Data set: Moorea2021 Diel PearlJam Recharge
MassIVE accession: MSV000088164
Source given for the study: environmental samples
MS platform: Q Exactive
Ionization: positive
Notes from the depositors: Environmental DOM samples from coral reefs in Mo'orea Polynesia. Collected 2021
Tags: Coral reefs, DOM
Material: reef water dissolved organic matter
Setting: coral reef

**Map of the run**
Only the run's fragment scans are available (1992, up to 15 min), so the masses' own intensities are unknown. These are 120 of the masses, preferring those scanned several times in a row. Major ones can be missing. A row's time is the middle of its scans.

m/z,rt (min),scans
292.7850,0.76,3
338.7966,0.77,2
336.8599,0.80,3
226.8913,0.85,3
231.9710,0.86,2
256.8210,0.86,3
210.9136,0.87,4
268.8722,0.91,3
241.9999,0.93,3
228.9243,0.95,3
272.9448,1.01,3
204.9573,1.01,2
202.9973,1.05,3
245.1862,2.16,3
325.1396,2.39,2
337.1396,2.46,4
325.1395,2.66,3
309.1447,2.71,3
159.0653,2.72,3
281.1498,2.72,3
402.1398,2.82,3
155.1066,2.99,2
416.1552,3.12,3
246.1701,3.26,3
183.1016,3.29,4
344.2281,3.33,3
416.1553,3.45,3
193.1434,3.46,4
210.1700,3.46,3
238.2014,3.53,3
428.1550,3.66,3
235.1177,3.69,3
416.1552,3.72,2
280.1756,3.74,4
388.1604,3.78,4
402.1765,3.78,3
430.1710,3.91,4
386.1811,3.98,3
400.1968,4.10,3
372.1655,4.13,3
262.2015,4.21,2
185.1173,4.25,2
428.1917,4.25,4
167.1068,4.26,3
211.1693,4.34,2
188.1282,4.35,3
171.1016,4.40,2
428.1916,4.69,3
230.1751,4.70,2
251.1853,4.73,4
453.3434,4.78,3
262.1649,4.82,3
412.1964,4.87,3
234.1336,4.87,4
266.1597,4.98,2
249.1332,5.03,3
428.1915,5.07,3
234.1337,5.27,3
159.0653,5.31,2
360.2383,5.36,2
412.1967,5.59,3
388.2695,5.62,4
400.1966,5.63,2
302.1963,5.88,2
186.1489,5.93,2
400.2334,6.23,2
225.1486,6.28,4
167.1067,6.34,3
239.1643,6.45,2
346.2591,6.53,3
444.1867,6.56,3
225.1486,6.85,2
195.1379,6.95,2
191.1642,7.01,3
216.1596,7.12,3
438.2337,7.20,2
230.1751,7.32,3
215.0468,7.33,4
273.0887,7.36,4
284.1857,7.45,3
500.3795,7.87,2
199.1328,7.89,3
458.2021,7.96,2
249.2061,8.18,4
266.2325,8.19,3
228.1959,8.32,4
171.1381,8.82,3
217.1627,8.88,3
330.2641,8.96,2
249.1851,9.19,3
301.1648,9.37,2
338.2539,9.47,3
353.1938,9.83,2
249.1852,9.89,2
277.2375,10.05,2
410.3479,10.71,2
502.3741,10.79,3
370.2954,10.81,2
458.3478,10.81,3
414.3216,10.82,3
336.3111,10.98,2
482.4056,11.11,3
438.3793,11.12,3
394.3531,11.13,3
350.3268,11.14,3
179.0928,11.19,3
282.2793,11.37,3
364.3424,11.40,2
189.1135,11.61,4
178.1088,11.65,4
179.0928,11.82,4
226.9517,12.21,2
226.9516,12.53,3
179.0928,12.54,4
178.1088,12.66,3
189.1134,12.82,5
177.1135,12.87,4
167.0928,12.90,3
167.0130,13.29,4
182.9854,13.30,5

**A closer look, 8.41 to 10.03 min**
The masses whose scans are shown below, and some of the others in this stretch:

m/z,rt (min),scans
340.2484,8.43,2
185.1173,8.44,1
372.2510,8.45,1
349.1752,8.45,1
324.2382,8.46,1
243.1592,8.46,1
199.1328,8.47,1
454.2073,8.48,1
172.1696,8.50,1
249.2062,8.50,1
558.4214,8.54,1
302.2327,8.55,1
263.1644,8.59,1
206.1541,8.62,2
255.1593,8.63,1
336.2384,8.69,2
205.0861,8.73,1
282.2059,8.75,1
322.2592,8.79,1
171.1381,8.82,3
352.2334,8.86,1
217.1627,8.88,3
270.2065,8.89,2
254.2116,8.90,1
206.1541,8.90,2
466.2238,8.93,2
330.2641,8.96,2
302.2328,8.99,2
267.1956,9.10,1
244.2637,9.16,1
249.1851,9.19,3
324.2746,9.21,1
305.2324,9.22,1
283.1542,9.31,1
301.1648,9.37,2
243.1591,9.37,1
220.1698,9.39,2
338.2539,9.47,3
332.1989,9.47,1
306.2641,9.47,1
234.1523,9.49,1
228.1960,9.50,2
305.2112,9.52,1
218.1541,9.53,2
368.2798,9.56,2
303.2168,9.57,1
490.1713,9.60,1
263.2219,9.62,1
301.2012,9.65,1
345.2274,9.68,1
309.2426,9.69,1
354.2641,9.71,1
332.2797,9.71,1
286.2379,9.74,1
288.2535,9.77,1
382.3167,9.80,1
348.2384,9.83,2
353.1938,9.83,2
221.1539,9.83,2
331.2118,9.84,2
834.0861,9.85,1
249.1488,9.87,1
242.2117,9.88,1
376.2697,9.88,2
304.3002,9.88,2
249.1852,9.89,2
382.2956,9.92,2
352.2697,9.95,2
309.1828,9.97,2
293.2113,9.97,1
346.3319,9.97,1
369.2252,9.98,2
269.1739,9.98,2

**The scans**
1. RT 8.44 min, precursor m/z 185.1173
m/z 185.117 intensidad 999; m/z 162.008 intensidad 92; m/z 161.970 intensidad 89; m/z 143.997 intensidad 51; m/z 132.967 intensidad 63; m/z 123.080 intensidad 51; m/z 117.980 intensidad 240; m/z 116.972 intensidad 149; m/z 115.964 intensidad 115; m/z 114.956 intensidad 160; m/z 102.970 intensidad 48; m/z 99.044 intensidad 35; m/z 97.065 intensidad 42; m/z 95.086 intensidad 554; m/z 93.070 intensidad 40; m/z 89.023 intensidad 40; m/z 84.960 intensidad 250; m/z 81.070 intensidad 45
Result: Best ion formula, uncertain: C10H17O3+. This scan alone may not settle the call.

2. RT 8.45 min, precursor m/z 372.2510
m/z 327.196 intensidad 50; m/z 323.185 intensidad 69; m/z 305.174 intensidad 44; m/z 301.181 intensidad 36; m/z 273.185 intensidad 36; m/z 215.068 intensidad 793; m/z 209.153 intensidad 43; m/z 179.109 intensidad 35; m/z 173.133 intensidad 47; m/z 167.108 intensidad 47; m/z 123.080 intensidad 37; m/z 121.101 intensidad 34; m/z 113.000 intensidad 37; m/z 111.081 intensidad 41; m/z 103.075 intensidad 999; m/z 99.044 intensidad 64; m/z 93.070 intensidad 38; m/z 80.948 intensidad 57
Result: Fragments with one fitting formula: 103.075 C5H11O2+, 99.044 C5H7O2+.

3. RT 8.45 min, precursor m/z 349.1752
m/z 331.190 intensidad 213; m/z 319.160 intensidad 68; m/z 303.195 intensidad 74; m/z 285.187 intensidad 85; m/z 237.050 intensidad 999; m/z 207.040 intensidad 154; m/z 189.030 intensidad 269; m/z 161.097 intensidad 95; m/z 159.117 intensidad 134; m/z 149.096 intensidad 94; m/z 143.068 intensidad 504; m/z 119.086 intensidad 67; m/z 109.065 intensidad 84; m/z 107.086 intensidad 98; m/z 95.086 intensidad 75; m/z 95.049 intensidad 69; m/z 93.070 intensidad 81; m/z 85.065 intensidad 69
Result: Best ion formula, uncertain: C14H31NaO6P+.
Assigned peaks: 237.050 C6H15NaO6P+ | 207.040 C5H13NaO5P+ | 189.030 C5H11NaO4P+ | 161.097 C11H13O+ | 159.117 C12H15+ | 149.096 C10H13O+ | 143.068 C5H12NaO3+ | 119.086 C9H11+ | 109.065 C7H9O+ | 107.086 C8H11+ | 95.086 C7H11+ | 95.049 C6H7O+ | 93.070 C7H9+ | 85.065 C5H9O+

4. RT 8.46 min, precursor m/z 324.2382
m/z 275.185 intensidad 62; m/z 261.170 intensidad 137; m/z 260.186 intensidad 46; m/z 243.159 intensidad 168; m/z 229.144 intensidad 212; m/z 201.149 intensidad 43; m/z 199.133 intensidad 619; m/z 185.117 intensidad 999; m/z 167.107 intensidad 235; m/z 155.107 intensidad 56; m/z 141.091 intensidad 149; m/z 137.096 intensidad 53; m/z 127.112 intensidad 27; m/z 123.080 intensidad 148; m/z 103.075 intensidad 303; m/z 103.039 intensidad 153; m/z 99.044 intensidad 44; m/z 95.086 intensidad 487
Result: Likely formula C15H30O6 ([M+NH4]+, ion C15H34NO6+).
Assigned peaks: 275.185 C14H27O5+ | 261.170 C13H25O5+ | 260.186 C13H26NO4+ | 243.159 C13H23O4+ | 229.144 C12H21O4+ | 167.107 C10H15O2+ | 155.107 C9H15O2+ | 141.091 C8H13O2+ | 137.096 C9H13O+ | 123.080 C8H11O+ | 103.075 C5H11O2+ | 103.039 C4H7O3+ | 99.044 C5H7O2+ | 95.086 C7H11+

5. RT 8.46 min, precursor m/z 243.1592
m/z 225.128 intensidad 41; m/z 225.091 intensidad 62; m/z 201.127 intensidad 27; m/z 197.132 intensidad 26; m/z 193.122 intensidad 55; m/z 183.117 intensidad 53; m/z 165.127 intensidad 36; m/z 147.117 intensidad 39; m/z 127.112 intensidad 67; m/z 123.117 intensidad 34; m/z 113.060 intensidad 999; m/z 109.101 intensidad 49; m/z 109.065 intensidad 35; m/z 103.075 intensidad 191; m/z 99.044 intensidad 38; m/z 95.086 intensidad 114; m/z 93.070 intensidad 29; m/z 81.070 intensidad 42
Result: Likely formula C13H22O4 ([M+H]+, ion C13H23O4+).
Assigned peaks: 193.122 C12H17O2+ | 127.112 C8H15O+ | 113.060 C6H9O2+ | 109.101 C8H13+ | 103.075 C5H11O2+ | 95.086 C7H11+ | 81.070 C6H9+

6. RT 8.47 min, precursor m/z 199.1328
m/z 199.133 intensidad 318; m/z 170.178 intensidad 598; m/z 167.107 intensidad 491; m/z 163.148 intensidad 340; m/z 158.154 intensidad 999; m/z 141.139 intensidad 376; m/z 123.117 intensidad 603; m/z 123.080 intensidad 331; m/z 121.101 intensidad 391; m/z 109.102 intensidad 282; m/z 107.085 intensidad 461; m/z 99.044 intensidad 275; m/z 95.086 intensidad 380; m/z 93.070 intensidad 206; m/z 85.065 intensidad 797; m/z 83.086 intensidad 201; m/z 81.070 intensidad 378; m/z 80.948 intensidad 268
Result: Likely formula C11H18O3 ([M+H]+, ion C11H19O3+).
Assigned peaks: 199.133 C11H19O3+ precursor | 167.107 C10H15O2+ | 123.117 C9H15+ | 123.080 C8H11O+ | 121.101 C9H13+ | 109.102 C8H13+ | 107.085 C8H11+ | 99.044 C5H7O2+ | 95.086 C7H11+ | 93.070 C7H9+ | 85.065 C5H9O+ | 83.086 C6H11+ | 81.070 C6H9+

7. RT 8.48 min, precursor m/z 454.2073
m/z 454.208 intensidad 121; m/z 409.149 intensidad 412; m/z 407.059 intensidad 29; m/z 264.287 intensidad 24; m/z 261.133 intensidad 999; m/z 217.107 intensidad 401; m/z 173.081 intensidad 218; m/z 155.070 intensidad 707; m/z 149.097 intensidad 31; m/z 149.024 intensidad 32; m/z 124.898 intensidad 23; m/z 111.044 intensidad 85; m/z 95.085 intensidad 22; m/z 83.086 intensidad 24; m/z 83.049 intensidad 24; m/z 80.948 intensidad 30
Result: Best ion formula, uncertain: C22H32NO9+. Another ion of the same compound would help confirm this.
Assigned peaks: 454.208 C22H32NO9+ precursor | 409.149 C20H25O9+ | 261.133 C12H21O6+ | 217.107 C10H17O5+ | 173.081 C8H13O4+ | 155.070 C8H11O3+ | 111.044 C6H7O2+

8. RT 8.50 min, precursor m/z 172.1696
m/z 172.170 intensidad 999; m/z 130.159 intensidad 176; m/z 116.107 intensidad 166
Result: Likely formula C10H21NO ([M+H]+, ion C10H22NO+).
Assigned peaks: 172.170 C10H22NO+ precursor | 130.159 C8H20N+ | 116.107 C6H14NO+
Structure candidates for C10H21NO [M+H]+, most likely first: 0.39 N,N-Dibutylacetamide, CCCCN(CCCC)C(C)=O | 0.61 not listed

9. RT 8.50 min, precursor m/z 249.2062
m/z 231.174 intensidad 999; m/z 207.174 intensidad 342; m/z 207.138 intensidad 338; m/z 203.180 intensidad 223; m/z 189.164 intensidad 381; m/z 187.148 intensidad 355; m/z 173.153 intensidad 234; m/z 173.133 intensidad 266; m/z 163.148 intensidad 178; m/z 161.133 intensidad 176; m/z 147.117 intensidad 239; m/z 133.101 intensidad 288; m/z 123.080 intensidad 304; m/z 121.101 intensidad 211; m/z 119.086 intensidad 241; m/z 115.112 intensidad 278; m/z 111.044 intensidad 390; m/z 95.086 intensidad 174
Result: Best ion formula, uncertain: C13H29O4+. This scan alone may not settle the call.

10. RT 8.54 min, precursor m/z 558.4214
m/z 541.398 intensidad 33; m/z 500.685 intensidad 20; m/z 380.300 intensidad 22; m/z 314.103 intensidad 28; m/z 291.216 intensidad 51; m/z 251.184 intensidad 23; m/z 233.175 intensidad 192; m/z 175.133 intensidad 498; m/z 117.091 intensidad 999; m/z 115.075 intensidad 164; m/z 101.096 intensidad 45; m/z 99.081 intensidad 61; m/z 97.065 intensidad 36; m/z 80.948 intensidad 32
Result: Tentatively PPG (9), CC(O)COC(C)COC(C)COC(C)COC(C)COC(C)COC(C)COC(C)COC(C)CO (C27H56O10, [M+NH4]+). Class: Organooxygen compounds.
Assigned peaks: 291.216 C15H31O5+ | 233.175 C12H25O4+ | 175.133 C9H19O3+ | 117.091 C6H13O2+ | 115.075 C6H11O2+ | 101.096 C6H13O+ | 99.081 C6H11O+
Structure candidates for C27H56O10 [M+NH4]+, most likely first: 0.67 PPG (9), CC(O)COC(C)COC(C)COC(C)COC(C)COC(C)COC(C)COC(C)COC(C)CO | 0.33 not listed

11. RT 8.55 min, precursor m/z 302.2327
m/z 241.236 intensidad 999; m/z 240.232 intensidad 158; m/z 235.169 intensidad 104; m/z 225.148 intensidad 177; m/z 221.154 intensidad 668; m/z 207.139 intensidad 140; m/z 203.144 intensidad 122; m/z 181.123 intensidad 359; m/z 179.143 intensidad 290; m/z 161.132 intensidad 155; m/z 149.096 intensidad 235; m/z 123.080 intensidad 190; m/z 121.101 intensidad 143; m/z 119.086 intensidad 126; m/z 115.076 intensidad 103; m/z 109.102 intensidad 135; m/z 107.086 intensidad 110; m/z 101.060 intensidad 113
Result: Likely formula C16H28O4 ([M+NH4]+, ion C16H32NO4+).
Assigned peaks: 240.232 C15H30NO+ | 235.169 C15H23O2+ | 225.148 C13H21O3+ | 221.154 C14H21O2+ | 207.139 C13H19O2+ | 203.144 C14H19O+ | 161.132 C12H17+ | 149.096 C10H13O+ | 123.080 C8H11O+ | 121.101 C9H13+ | 119.086 C9H11+ | 115.076 C6H11O2+ | 109.102 C8H13+ | 107.086 C8H11+ | 101.060 C5H9O2+

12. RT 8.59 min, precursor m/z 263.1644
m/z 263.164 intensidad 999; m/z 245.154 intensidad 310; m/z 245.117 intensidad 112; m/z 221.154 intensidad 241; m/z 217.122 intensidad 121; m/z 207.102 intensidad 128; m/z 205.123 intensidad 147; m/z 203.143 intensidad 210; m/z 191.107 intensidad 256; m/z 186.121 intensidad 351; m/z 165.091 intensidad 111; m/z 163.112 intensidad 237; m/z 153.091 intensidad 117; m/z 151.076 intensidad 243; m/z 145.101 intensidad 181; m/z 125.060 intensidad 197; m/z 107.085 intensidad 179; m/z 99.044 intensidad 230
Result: Composition C16H23O3+; not identified further.
Assigned peaks: 263.164 C16H23O3+ precursor | 245.154 C16H21O2+ | 221.154 C14H21O2+ | 217.122 C14H17O2+ | 207.102 C12H15O3+ | 205.123 C13H17O2+ | 203.143 C14H19O+ | 191.107 C12H15O2+ | 165.091 C10H13O2+ | 163.112 C11H15O+ | 153.091 C9H13O2+ | 151.076 C9H11O2+ | 145.101 C11H13+ | 125.060 C7H9O2+ | 107.085 C8H11+ | 99.044 C5H7O2+
Structure candidates, most likely first: 0.16 Artemether, COC1OC2OC3(C)CCC4C(C)CCC(C1C)C24OO3 as [M+H-2H2O]+ | 0.04 CC1=C(C=CC2(C)CCC(=O)O2)C(C)(C)CCC1=O as [M+H]+ | 0.80 not listed

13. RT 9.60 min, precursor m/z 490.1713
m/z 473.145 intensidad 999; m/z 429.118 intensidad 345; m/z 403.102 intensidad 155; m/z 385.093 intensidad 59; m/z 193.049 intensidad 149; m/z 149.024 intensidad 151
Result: Likely formula C24H24O10 ([M+NH4]+, ion C24H28NO10+).
Assigned peaks: 473.145 C24H25O10+ | 429.118 C22H21O9+ | 403.102 C20H19O9+ | 385.093 C20H17O8+ | 193.049 C10H9O4+ | 149.024 C8H5O3+
Structure candidates for C24H24O10 [M+NH4]+, most likely first: 0.22 O=C1OCCOCCOC(=O)c2ccc(cc2)C(=O)OCCOCCOC(=O)c2ccc1cc2 | 0.13 O=C1OCCOCCOC(=O)c2cccc(c2)C(=O)OCCOCCOC(=O)c2cccc1c2 | 0.05 O=C1OCCOCCOC(=O)c2ccccc2C(=O)OCCOCCOC(=O)c2ccccc21 | 0.60 not listed

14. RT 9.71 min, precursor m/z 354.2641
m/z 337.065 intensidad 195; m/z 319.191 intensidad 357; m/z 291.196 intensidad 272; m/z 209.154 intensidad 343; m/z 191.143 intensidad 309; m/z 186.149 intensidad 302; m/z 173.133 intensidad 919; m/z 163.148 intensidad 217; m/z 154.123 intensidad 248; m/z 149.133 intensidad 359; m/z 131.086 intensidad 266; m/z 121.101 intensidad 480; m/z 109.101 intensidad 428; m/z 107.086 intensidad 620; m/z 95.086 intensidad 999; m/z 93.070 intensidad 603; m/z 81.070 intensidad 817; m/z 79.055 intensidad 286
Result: Composition C20H36NO4+; not identified further.
Assigned peaks: 291.196 C18H27O3+ | 209.154 C13H21O2+ | 191.143 C13H19O+ | 186.149 C10H20NO2+ | 173.133 C13H17+ | 163.148 C12H19+ | 154.123 C9H16NO+ | 149.133 C11H17+ | 131.086 C10H11+ | 121.101 C9H13+ | 109.101 C8H13+ | 107.086 C8H11+ | 95.086 C7H11+ | 93.070 C7H9+ | 81.070 C6H9+ | 79.055 C6H7+

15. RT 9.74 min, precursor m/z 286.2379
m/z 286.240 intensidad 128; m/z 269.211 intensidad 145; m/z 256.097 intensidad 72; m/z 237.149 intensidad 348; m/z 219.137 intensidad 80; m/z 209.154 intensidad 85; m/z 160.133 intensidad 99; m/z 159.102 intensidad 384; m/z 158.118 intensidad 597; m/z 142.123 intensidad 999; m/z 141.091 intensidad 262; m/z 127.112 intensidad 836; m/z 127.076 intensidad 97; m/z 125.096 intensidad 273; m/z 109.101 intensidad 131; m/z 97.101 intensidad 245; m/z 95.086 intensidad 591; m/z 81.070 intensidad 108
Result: Composition C16H32NO3+; not identified further.
Assigned peaks: 286.240 C16H32NO3+ precursor | 269.211 C16H29O3+ | 209.154 C13H21O2+ | 160.133 C8H18NO2+ | 159.102 C8H15O3+ | 158.118 C8H16NO2+ | 141.091 C8H13O2+ | 127.112 C8H15O+ | 127.076 C7H11O2+ | 125.096 C8H13O+ | 109.101 C8H13+ | 97.101 C7H13+ | 95.086 C7H11+ | 81.070 C6H9+

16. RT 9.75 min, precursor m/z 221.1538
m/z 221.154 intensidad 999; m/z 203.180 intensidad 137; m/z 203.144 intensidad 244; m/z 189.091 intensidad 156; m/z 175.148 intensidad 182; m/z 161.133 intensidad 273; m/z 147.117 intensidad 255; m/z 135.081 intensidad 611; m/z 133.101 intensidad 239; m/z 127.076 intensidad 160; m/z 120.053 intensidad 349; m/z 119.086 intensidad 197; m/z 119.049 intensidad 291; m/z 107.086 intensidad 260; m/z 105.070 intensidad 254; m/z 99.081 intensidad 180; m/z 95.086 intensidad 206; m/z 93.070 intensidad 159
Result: Composition C14H21O2+; not identified further.
Assigned peaks: 221.154 C14H21O2+ precursor | 203.144 C14H19O+ | 175.148 C13H19+ | 161.133 C12H17+ | 147.117 C11H15+ | 135.081 C9H11O+ | 133.101 C10H13+ | 127.076 C7H11O2+ | 119.086 C9H11+ | 119.049 C8H7O+ | 107.086 C8H11+ | 105.070 C8H9+ | 99.081 C6H11O+ | 95.086 C7H11+ | 93.070 C7H9+

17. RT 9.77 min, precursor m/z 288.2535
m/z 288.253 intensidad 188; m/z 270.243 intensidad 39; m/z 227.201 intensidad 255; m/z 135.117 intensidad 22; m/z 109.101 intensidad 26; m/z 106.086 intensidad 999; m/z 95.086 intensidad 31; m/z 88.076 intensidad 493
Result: [M+H]+ of C16H33NO3: Lauryl diethanolamide, CCCCCCCCCCCC(=O)N(CCO)CCO, or an isomer much like it.
Assigned peaks: 288.253 C16H34NO3+ precursor | 227.201 C14H27O2+ | 106.086 C4H12NO2+ | 88.076 C4H10NO+

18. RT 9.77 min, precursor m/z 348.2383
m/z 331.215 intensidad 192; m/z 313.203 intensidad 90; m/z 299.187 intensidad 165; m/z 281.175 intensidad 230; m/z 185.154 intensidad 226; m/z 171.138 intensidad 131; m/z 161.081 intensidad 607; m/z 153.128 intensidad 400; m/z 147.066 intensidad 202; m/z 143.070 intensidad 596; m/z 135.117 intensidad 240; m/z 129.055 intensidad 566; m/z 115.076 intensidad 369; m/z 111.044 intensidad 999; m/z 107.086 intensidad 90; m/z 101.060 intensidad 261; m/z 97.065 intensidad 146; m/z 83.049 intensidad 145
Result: Likely formula C17H30O6 ([M+NH4]+, ion C17H34NO6+). Class: Fatty Acyls.
Assigned peaks: 299.187 C16H27O5+ | 281.175 C16H25O4+ | 185.154 C11H21O2+ | 171.138 C10H19O2+ | 161.081 C7H13O4+ | 153.128 C10H17O+ | 147.066 C6H11O4+ | 143.070 C7H11O3+ | 135.117 C10H15+ | 129.055 C6H9O3+ | 115.076 C6H11O2+ | 111.044 C6H7O2+ | 107.086 C8H11+ | 101.060 C5H9O2+ | 97.065 C6H9O+ | 83.049 C5H7O+

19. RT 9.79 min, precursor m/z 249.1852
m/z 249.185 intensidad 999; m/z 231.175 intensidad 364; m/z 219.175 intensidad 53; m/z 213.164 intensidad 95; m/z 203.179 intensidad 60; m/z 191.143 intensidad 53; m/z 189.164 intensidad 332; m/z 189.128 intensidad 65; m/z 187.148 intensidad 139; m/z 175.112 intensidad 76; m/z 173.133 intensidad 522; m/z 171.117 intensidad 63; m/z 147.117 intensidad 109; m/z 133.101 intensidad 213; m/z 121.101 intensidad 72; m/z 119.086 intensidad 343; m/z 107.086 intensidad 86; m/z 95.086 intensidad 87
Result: Composition C16H25O2+; not identified further.
Assigned peaks: 249.185 C16H25O2+ precursor | 231.175 C16H23O+ | 219.175 C15H23O+ | 213.164 C16H21+ | 203.179 C15H23+ | 191.143 C13H19O+ | 189.164 C14H21+ | 189.128 C13H17O+ | 187.148 C14H19+ | 175.112 C12H15O+ | 173.133 C13H17+ | 171.117 C13H15+ | 147.117 C11H15+ | 133.101 C10H13+ | 121.101 C9H13+ | 119.086 C9H11+ | 107.086 C8H11+ | 95.086 C7H11+

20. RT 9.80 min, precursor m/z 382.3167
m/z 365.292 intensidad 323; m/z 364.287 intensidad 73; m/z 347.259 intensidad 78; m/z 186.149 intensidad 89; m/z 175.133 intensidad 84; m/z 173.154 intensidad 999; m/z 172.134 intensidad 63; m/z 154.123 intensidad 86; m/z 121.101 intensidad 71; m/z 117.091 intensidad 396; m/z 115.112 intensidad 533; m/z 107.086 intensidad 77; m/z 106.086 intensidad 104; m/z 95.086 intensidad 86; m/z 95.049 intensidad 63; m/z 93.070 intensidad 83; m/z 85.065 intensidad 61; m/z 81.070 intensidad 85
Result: Likely formula C19H40O6 ([M+NH4]+, ion C19H44NO6+). Class: Organooxygen compounds.
Assigned peaks: 186.149 C10H20NO2+ | 175.133 C9H19O3+ | 173.154 C10H21O2+ | 172.134 C9H18NO2+ | 154.123 C9H16NO+ | 121.101 C9H13+ | 117.091 C6H13O2+ | 115.112 C7H15O+ | 107.086 C8H11+ | 95.086 C7H11+ | 95.049 C6H7O+ | 93.070 C7H9+ | 85.065 C5H9O+ | 81.070 C6H9+
Structure candidates for C19H40O6 [M+NH4]+, most likely first: 0.07 5,8,11,14-tetramethyl-4,7,10,13,16-pentaoxaicosan-2-ol, CCCCOCC(C)OCC(C)OCC(C)OCC(C)OCC(C)O | 0.04 CCCCOC(C)COC(C)COC(C)COC(C)COC(C)CO | 0.89 not listed

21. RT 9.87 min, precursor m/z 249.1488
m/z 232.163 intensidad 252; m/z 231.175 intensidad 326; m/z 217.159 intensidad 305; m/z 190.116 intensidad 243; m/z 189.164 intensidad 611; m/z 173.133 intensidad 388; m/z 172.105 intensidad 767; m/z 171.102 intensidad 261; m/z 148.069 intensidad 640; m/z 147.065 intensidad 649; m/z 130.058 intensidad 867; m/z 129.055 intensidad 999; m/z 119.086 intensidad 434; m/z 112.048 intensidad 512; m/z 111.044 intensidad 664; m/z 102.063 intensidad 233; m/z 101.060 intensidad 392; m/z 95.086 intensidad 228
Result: Composition C15H21O3+; not identified further.
Assigned peaks: 173.133 C13H17+ | 171.102 C9H15O3+ | 129.055 C6H9O3+ | 119.086 C9H11+ | 111.044 C6H7O2+ | 101.060 C5H9O2+ | 95.086 C7H11+

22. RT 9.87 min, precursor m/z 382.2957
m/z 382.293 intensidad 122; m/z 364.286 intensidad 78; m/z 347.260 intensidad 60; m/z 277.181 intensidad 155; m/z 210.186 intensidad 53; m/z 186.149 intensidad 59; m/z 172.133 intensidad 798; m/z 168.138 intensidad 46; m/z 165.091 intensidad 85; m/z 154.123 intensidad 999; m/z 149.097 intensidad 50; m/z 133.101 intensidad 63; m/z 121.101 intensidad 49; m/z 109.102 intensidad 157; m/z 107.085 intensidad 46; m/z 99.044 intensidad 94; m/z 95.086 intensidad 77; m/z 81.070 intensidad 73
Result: Composition C22H40NO4+; not identified further.
Assigned peaks: 382.293 C22H40NO4+ precursor | 364.286 C22H38NO3+ | 347.260 C22H35O3+ | 210.186 C13H24NO+ | 186.149 C10H20NO2+ | 172.133 C9H18NO2+ | 168.138 C10H18NO+ | 165.091 C10H13O2+ | 154.123 C9H16NO+ | 149.097 C10H13O+ | 133.101 C10H13+ | 121.101 C9H13+ | 109.102 C8H13+ | 107.085 C8H11+ | 99.044 C5H7O2+ | 95.086 C7H11+ | 81.070 C6H9+

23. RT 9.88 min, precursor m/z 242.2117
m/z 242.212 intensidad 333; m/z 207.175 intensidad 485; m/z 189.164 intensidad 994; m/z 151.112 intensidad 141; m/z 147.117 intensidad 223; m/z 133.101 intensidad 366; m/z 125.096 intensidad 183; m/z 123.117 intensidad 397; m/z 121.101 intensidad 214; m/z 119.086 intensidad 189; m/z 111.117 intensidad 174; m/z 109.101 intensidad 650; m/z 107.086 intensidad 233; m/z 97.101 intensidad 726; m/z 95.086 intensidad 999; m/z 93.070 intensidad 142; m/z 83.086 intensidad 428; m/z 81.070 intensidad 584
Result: Composition C14H28NO2+; not identified further.
Assigned peaks: 242.212 C14H28NO2+ precursor | 207.175 C14H23O+ | 189.164 C14H21+ | 147.117 C11H15+ | 133.101 C10H13+ | 125.096 C8H13O+ | 123.117 C9H15+ | 121.101 C9H13+ | 119.086 C9H11+ | 111.117 C8H15+ | 109.101 C8H13+ | 107.086 C8H11+ | 97.101 C7H13+ | 95.086 C7H11+ | 93.070 C7H9+ | 83.086 C6H11+ | 81.070 C6H9+

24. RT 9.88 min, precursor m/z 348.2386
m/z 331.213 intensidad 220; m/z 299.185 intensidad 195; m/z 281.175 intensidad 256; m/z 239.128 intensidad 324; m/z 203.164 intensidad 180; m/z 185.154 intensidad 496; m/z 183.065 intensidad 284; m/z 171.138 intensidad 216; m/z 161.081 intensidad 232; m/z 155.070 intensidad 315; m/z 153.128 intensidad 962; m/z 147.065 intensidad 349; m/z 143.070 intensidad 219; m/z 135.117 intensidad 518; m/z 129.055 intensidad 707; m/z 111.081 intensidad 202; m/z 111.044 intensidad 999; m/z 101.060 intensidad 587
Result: Likely formula C17H30O6 ([M+NH4]+, ion C17H34NO6+).
Assigned peaks: 331.213 C17H31O6+ | 299.185 C16H27O5+ | 281.175 C16H25O4+ | 203.164 C11H23O3+ | 185.154 C11H21O2+ | 183.065 C9H11O4+ | 171.138 C10H19O2+ | 161.081 C7H13O4+ | 155.070 C8H11O3+ | 153.128 C10H17O+ | 147.065 C6H11O4+ | 143.070 C7H11O3+ | 135.117 C10H15+ | 129.055 C6H9O3+ | 111.081 C7H11O+ | 111.044 C6H7O2+ | 101.060 C5H9O2+

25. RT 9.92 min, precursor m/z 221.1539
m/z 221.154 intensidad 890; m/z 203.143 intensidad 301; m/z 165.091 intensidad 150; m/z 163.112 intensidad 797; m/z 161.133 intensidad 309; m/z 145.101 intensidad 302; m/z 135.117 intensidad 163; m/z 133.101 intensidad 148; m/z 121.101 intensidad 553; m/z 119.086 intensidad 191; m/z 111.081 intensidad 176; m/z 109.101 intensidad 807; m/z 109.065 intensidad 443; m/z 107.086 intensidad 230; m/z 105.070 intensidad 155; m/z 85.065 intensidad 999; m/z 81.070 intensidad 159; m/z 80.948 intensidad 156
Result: Composition C14H21O2+; not identified further.
Assigned peaks: 221.154 C14H21O2+ precursor | 203.143 C14H19O+ | 165.091 C10H13O2+ | 163.112 C11H15O+ | 161.133 C12H17+ | 145.101 C11H13+ | 135.117 C10H15+ | 133.101 C10H13+ | 121.101 C9H13+ | 119.086 C9H11+ | 111.081 C7H11O+ | 109.101 C8H13+ | 109.065 C7H9O+ | 107.086 C8H11+ | 105.070 C8H9+ | 85.065 C5H9O+ | 81.070 C6H9+

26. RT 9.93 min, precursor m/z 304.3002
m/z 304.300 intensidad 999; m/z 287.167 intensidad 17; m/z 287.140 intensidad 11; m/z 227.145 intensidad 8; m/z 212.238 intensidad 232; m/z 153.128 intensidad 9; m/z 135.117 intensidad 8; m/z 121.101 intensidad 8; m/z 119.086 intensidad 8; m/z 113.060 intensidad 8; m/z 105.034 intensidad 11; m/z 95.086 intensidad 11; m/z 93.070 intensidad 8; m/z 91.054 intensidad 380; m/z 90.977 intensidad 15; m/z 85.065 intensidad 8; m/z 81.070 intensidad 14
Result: [M]+ of C21H38N: Benzododecinium, CCCCCCCCCCCC[N+](C)(C)Cc1ccccc1, or an isomer much like it. Class: Benzene and substituted derivatives.
Assigned peaks: 304.300 C21H38N+ precursor | 212.238 C14H30N+ | 91.054 C7H7+

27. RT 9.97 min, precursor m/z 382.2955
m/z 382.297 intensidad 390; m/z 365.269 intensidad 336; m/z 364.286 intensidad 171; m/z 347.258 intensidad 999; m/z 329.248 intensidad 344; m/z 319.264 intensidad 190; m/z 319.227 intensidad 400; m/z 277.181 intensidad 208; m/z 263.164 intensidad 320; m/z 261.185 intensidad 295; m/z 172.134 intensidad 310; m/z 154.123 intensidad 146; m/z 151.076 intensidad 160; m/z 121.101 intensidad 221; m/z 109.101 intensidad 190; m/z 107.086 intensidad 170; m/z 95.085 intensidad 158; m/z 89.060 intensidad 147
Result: Composition C22H40NO4+; not identified further.
Assigned peaks: 382.297 C22H40NO4+ precursor | 365.269 C22H37O4+ | 364.286 C22H38NO3+ | 347.258 C22H35O3+ | 329.248 C22H33O2+ | 319.264 C21H35O2+ | 319.227 C20H31O3+ | 172.134 C9H18NO2+ | 154.123 C9H16NO+ | 151.076 C9H11O2+ | 121.101 C9H13+ | 109.101 C8H13+ | 107.086 C8H11+ | 95.085 C7H11+

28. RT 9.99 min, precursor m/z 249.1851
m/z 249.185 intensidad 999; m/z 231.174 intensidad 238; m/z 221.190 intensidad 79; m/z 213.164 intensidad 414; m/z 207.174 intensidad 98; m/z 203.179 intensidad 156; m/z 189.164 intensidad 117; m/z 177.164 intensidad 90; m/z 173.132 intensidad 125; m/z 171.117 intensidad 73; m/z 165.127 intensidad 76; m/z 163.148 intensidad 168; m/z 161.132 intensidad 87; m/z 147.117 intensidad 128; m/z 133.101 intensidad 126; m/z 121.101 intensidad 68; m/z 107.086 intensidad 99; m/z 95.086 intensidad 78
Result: Composition C16H25O2+; not identified further.
Assigned peaks: 249.185 C16H25O2+ precursor | 231.174 C16H23O+ | 221.190 C15H25O+ | 213.164 C16H21+ | 207.174 C14H23O+ | 203.179 C15H23+ | 189.164 C14H21+ | 177.164 C13H21+ | 173.132 C13H17+ | 171.117 C13H15+ | 165.127 C11H17O+ | 163.148 C12H19+ | 161.132 C12H17+ | 147.117 C11H15+ | 133.101 C10H13+ | 121.101 C9H13+ | 107.086 C8H11+ | 95.086 C7H11+

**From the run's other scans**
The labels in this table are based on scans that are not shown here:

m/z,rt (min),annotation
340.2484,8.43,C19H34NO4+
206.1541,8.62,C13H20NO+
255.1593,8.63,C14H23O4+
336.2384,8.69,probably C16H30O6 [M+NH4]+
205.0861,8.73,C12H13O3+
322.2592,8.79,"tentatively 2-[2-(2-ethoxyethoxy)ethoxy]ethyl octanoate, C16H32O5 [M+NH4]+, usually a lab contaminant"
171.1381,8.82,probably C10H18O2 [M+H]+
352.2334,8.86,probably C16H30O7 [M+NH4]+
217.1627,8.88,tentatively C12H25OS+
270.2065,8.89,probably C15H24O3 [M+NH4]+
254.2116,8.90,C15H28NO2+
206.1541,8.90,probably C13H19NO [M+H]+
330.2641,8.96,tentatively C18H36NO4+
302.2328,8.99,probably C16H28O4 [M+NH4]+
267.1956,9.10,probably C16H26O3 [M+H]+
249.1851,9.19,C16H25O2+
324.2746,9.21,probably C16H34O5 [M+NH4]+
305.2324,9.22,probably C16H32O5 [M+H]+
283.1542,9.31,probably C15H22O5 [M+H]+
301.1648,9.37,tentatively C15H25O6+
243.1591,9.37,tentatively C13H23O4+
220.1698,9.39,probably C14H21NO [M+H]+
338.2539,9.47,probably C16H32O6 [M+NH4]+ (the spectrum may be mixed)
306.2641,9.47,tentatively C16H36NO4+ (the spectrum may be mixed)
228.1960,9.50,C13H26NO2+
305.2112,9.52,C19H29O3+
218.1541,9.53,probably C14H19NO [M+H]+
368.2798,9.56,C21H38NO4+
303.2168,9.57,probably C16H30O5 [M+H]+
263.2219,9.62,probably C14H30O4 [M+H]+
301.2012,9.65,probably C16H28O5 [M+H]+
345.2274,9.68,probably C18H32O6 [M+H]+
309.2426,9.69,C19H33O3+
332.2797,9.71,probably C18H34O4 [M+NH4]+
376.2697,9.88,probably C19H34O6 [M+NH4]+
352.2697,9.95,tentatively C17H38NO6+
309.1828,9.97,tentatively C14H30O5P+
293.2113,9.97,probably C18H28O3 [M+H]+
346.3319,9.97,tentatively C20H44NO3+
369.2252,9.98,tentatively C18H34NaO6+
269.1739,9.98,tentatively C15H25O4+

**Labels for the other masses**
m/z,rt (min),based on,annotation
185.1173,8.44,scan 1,tentatively C10H17O3+
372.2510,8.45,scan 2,unlabelled
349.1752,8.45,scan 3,tentatively C14H31NaO6P+
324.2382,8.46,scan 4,probably C15H30O6 [M+NH4]+
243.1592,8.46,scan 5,probably C13H22O4 [M+H]+
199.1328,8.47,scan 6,probably C11H18O3 [M+H]+
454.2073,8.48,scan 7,tentatively C22H32NO9+
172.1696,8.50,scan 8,probably C10H21NO [M+H]+
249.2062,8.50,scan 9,tentatively C13H29O4+
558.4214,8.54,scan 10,"tentatively PPG (9), C27H56O10 [M+NH4]+, usually a lab contaminant"
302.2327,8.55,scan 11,probably C16H28O4 [M+NH4]+
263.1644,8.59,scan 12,C16H23O3+
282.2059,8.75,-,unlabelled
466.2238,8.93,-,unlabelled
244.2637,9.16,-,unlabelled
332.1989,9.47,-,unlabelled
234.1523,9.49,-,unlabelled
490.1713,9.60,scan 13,probably C24H24O10 [M+NH4]+
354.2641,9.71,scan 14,C20H36NO4+
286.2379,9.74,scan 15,C16H32NO3+
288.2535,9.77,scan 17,"Lauryl diethanolamide or an isomer, C16H33NO3 [M+H]+, usually a lab contaminant"
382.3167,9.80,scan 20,probably C19H40O6 [M+NH4]+
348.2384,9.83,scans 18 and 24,probably C17H30O6 [M+NH4]+
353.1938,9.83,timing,probably [M+Na]+ of the molecule that gives 348.2384 (C17H30O6)
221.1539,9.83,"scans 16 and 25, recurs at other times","C14H21O2+ (perhaps background, or a peak's tail)"
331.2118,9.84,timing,probably [M+H]+ of the molecule that gives 348.2384 (C17H30O6)
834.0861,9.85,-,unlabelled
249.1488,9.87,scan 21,C15H21O3+
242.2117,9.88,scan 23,C14H28NO2+
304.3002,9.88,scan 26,"Benzododecinium or an isomer, C21H38N [M]+, usually a lab contaminant"
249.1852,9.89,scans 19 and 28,C16H25O2+
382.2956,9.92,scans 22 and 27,C22H40NO4+

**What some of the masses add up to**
- At 9.83 min, 3 masses probably come from one molecule, C17H30O6: 348.2384 [M+NH4]+, 331.2118 [M+H]+ and 353.1938 [M+Na]+.